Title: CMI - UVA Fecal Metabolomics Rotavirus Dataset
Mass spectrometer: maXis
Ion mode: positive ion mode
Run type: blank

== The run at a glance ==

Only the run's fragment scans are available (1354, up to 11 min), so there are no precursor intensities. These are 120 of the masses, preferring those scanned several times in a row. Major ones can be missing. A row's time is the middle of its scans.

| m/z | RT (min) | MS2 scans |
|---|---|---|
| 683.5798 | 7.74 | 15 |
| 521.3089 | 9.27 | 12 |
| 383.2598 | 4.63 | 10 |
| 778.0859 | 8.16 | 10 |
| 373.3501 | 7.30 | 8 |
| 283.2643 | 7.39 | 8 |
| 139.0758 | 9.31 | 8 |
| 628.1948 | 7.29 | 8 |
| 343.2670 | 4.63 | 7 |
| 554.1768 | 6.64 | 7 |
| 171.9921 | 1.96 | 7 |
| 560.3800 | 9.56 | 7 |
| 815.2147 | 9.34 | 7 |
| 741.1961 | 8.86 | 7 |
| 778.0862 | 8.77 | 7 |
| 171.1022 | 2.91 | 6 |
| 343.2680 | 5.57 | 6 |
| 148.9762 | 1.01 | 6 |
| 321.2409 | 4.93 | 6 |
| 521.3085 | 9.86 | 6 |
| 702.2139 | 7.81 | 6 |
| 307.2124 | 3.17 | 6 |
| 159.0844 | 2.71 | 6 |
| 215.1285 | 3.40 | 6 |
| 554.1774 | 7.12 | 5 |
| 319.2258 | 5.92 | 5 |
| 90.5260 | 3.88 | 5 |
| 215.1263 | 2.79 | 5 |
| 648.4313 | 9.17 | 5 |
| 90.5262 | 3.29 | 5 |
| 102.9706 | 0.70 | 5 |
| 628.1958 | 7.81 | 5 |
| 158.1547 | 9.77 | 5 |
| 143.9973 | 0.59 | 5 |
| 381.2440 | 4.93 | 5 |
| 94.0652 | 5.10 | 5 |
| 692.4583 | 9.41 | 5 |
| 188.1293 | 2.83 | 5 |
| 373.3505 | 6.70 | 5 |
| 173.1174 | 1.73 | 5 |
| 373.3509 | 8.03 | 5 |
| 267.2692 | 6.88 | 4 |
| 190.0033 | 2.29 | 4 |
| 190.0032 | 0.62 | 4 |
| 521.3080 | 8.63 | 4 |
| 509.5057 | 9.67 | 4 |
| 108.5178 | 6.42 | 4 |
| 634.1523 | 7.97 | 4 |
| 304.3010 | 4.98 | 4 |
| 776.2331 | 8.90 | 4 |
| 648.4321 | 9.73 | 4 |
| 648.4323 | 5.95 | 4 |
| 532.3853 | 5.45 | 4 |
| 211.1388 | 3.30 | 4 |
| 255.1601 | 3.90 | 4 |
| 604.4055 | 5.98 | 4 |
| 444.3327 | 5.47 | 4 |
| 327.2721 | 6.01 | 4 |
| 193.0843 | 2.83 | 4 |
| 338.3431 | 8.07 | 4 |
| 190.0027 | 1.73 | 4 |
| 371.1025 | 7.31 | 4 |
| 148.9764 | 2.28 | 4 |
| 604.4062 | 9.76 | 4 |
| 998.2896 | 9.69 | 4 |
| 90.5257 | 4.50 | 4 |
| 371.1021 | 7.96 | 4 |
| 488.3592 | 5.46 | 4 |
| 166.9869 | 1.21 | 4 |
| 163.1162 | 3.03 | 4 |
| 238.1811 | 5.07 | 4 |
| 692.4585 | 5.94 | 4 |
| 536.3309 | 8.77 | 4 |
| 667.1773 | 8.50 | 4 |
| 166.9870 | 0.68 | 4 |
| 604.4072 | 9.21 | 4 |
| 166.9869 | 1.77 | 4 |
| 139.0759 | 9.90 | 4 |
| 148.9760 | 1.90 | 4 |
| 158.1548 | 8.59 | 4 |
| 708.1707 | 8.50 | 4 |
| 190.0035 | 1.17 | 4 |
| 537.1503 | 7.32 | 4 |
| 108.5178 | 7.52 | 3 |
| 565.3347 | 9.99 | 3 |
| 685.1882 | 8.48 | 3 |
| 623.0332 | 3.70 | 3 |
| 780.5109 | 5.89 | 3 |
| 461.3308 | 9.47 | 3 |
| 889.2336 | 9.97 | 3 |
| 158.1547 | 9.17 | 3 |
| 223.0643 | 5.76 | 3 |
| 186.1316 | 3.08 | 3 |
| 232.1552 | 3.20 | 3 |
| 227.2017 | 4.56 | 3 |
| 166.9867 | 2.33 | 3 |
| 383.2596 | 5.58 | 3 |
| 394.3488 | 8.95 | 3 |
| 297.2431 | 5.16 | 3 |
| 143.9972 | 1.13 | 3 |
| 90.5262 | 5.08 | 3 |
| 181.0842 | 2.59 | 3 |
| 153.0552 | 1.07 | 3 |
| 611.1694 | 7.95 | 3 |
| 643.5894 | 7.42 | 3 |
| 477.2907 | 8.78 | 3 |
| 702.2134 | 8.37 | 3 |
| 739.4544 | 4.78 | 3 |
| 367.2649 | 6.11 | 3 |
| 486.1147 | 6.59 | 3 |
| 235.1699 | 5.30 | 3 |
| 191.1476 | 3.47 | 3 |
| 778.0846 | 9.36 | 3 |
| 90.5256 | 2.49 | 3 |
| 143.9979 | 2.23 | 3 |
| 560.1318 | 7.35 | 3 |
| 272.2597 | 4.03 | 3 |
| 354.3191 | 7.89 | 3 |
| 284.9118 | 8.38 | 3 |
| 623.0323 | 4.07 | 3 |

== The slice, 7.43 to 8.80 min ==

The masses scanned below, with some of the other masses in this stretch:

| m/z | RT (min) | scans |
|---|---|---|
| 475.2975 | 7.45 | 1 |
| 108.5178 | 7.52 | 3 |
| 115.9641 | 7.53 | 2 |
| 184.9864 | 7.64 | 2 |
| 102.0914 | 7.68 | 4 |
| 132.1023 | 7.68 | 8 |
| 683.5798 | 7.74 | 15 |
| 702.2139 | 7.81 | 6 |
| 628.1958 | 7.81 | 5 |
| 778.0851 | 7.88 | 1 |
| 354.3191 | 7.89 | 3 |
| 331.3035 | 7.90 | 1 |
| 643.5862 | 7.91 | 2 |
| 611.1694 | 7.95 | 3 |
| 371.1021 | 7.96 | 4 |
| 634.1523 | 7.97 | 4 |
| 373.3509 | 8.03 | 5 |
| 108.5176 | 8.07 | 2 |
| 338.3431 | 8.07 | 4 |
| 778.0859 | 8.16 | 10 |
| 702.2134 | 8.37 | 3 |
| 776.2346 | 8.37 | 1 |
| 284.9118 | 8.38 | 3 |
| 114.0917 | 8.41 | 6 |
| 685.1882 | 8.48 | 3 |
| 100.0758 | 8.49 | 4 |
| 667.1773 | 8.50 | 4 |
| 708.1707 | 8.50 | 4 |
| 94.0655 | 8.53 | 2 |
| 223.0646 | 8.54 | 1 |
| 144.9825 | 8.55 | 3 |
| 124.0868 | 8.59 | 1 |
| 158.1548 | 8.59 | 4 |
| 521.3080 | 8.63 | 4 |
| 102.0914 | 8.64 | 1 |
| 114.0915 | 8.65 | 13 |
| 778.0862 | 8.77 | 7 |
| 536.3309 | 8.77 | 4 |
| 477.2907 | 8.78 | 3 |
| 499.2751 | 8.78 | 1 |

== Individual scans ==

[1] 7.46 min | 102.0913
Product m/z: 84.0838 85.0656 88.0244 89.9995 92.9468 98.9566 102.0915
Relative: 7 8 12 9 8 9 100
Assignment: Ion formula probably C5H12NO+.

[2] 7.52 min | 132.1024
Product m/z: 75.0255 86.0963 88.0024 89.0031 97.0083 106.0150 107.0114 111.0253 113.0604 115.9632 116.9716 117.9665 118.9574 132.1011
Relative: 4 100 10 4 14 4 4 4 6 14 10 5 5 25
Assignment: Tentatively Leucine, CC(C)CC(N)C(=O)O or a related isomer (C6H13NO2, [M+H]+). Confidence 0.51. Class: Carboxylic acids and derivatives.
Peak formulas, by exact mass: 86.0963 C5H12N+ (loss of CH2O2); 132.1011 precursor

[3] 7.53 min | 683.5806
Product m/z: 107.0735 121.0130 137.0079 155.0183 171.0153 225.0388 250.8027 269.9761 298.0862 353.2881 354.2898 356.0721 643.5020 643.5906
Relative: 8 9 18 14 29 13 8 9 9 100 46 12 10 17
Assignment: No annotation.

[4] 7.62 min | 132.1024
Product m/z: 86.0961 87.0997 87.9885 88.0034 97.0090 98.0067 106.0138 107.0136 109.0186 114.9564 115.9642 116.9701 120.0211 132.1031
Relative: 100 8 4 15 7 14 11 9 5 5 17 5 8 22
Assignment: Ion C6H14NO2+, likely [M+H]+ of C6H13NO2; structure open. Confidence 0.85. Class: Carboxylic acids and derivatives. A better scan would help confirm this.
Peak formulas, by exact mass: 86.0961 C5H12N+ (loss of CH2O2); 132.1031 precursor
Structure candidates for C6H13NO2 [M+H]+, most likely first: 12% Leucine, CC(C)CC(N)C(=O)O; 3% Isoleucine, CCC(C)C(N)C(=O)O; 85% something else

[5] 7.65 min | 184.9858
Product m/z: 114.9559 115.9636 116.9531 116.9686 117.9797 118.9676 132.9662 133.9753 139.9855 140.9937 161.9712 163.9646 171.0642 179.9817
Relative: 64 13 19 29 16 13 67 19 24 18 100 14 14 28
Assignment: Reads as inorganic or metal-containing ion. Confidence 0.80.

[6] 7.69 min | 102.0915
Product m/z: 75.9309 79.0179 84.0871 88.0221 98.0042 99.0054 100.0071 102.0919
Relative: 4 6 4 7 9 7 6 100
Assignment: Ion formula probably C5H12NO+.

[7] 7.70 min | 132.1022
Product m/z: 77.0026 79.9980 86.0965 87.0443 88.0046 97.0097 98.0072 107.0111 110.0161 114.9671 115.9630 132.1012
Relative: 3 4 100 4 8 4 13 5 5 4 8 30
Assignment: Ion C6H14NO2+, likely [M+H]+ of C6H13NO2; structure open. Confidence 0.96. Class: Carboxylic acids and derivatives.
Peak formulas, by exact mass: 86.0965 C5H12N+ (loss of CH2O2); 132.1012 precursor
Structure candidates for C6H13NO2 [M+H]+, most likely first: 13% Leucine, CC(C)CC(N)C(=O)O; 6% Isoleucine, CCC(C)C(N)C(=O)O; 4% Norleucine, CCCCC(N)C(=O)O; 77% something else

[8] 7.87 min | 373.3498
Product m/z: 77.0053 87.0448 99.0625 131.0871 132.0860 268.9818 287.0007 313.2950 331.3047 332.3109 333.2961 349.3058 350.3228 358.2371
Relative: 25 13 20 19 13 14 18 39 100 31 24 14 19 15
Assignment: Small ions: 87.0448 C4H7O2+.

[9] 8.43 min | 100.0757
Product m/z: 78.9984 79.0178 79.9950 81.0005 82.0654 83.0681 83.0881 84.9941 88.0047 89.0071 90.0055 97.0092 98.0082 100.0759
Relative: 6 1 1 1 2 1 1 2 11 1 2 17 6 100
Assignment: Ion formula probably C5H10NO+. This ion alone may not settle the call.

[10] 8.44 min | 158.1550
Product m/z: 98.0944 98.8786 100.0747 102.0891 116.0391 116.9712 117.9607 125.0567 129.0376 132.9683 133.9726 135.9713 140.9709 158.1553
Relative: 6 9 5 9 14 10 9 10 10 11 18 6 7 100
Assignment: Ion formula probably C9H20NO+. A better scan would help confirm this.

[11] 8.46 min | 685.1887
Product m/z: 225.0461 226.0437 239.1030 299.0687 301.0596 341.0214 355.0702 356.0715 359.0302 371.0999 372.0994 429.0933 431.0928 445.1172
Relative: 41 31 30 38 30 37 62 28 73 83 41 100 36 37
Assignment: Reads as siloxane background ion. A better scan would help confirm this. Confidence 0.93.

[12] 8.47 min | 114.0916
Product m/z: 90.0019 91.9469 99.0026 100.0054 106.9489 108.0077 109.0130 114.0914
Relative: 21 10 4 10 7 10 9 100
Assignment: Ion formula probably C6H12NO+.

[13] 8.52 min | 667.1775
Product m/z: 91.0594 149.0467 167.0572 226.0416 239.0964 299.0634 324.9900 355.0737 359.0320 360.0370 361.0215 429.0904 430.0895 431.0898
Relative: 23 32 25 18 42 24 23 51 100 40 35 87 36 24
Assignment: Reads as siloxane background ion. A better scan would help confirm this. Confidence 0.93.

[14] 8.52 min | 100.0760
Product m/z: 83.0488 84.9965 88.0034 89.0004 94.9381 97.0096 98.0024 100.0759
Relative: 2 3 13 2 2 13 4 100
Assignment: Ion formula probably C5H10NO+. This ion alone may not settle the call.

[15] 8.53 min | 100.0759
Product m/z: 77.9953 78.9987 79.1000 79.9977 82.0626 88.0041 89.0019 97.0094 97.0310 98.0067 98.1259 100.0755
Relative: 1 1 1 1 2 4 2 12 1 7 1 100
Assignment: Ion formula probably C5H10NO+. This ion alone may not settle the call.

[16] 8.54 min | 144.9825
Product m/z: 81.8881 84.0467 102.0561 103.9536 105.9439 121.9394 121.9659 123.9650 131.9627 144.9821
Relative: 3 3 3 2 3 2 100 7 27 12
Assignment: Reads as inorganic or metal-containing ion. Confidence 0.80.

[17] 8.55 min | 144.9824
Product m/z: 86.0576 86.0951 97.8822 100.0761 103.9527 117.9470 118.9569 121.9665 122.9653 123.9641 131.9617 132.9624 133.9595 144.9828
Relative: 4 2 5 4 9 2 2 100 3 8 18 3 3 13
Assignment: Reads as inorganic or metal-containing ion. Confidence 0.80.

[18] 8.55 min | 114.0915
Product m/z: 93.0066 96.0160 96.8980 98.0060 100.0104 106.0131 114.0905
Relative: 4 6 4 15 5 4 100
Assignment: Ion formula probably C6H12NO+.

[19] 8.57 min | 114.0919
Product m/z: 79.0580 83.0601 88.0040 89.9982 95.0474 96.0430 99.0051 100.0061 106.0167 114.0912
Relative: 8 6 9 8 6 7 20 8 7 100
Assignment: Ion formula probably C6H12NO+.

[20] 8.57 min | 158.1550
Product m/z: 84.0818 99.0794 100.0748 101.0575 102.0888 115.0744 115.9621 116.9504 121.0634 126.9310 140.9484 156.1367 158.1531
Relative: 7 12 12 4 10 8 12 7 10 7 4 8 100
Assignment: Ion formula C9H20NO+; adduct and structure open. A better scan would help confirm this.

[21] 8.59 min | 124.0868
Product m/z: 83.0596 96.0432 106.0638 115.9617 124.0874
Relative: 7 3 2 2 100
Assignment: Ion formula C6H10N3+; adduct and structure open. A better scan would help confirm this.

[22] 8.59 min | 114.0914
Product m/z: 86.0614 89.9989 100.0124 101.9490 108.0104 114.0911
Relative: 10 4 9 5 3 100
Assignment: Ion formula probably C6H12NO+.

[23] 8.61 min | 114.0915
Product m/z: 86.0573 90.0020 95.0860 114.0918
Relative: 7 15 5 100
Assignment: Ion formula C6H12NO+; adduct and structure open.

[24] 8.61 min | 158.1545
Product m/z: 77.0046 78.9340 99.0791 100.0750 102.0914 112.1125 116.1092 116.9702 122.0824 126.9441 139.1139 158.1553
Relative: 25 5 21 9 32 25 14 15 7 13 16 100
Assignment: Ion C9H20NO+, likely [M+H]+ of C9H19NO; structure open.

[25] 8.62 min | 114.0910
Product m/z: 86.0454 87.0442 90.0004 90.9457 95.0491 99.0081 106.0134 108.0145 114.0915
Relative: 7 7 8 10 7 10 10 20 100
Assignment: Ion formula probably C6H12NO+. A better scan would help confirm this.

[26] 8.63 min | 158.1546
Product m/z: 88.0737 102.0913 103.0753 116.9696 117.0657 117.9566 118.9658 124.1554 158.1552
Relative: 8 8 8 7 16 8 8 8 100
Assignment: Ion formula probably C9H20NO+.

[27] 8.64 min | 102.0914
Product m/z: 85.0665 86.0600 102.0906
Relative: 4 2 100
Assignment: Ion formula C5H12NO+; adduct and structure open. May be an in-source fragment.

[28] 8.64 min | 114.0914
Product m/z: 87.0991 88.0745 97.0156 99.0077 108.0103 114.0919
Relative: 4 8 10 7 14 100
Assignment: Ion formula probably C6H12NO+.

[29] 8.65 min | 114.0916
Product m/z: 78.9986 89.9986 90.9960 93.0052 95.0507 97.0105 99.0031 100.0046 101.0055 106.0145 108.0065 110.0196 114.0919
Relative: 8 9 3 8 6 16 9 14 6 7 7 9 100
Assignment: Ion formula probably C6H12NO+.

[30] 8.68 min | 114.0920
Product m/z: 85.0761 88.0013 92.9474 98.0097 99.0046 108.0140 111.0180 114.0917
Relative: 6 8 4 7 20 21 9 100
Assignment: Ion formula probably C6H12NO+.

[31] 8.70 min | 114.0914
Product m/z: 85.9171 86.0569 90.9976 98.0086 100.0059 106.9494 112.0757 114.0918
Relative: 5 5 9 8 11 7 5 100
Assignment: Ion formula probably C6H12NO+.

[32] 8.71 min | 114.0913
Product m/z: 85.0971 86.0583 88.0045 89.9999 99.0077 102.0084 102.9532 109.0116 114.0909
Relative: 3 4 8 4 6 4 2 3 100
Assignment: Ion formula probably C6H12NO+. A better scan would help confirm this.

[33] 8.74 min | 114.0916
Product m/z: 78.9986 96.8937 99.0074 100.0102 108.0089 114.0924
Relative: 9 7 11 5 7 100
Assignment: Ion formula probably C6H12NO+.

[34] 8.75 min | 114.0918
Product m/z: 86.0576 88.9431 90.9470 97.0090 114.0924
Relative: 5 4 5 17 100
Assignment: Ion formula C6H12NO+; adduct and structure open.

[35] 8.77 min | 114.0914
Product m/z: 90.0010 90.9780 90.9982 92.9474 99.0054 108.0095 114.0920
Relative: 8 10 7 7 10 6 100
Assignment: Ion formula probably C6H12NO+. A better scan would help confirm this.

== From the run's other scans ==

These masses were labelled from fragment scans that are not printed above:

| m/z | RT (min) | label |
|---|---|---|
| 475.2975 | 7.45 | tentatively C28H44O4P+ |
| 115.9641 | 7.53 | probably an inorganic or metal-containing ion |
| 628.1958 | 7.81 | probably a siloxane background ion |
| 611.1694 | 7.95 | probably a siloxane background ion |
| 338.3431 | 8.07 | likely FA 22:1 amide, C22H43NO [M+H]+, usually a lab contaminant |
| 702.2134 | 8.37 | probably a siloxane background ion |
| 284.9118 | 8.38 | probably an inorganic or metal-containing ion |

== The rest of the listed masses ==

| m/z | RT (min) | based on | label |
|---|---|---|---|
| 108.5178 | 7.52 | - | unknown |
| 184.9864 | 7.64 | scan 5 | probably an inorganic or metal-containing ion |
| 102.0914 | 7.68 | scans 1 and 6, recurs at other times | tentatively C5H12NO+ (perhaps background, or a peak's tail) |
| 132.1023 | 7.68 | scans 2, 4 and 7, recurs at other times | tentatively Leucine or an isomer, C6H13NO2 [M+H]+ (perhaps background, or a peak's tail) |
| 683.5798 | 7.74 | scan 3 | unknown |
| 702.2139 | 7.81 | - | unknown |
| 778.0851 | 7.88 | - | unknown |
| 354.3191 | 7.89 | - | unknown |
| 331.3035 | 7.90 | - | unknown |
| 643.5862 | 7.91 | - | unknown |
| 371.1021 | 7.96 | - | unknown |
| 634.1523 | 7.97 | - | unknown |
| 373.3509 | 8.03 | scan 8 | unknown |
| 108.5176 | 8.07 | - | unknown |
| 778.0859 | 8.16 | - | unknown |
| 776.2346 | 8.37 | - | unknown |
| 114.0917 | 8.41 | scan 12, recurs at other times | tentatively C6H12NO+ (perhaps background, or a peak's tail) |
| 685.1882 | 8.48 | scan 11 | probably a siloxane background ion |
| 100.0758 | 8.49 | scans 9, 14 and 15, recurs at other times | tentatively C5H10NO+ (perhaps background, or a peak's tail) |
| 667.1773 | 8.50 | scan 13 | probably a siloxane background ion |
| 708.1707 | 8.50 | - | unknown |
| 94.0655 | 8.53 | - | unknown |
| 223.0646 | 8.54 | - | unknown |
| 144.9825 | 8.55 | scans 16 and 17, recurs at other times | probably an inorganic or metal-containing ion (perhaps background, or a peak's tail) |
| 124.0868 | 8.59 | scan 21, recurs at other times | probably C6H10N3+ (perhaps background, or a peak's tail) |
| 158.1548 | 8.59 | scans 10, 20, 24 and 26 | probably C9H19NO [M+H]+ |
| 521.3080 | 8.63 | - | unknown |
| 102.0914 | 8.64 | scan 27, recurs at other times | probably C5H12NO+ (perhaps background, or a peak's tail) |
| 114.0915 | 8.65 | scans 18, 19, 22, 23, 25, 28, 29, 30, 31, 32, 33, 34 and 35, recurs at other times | tentatively C6H12NO+ (perhaps background, or a peak's tail) |
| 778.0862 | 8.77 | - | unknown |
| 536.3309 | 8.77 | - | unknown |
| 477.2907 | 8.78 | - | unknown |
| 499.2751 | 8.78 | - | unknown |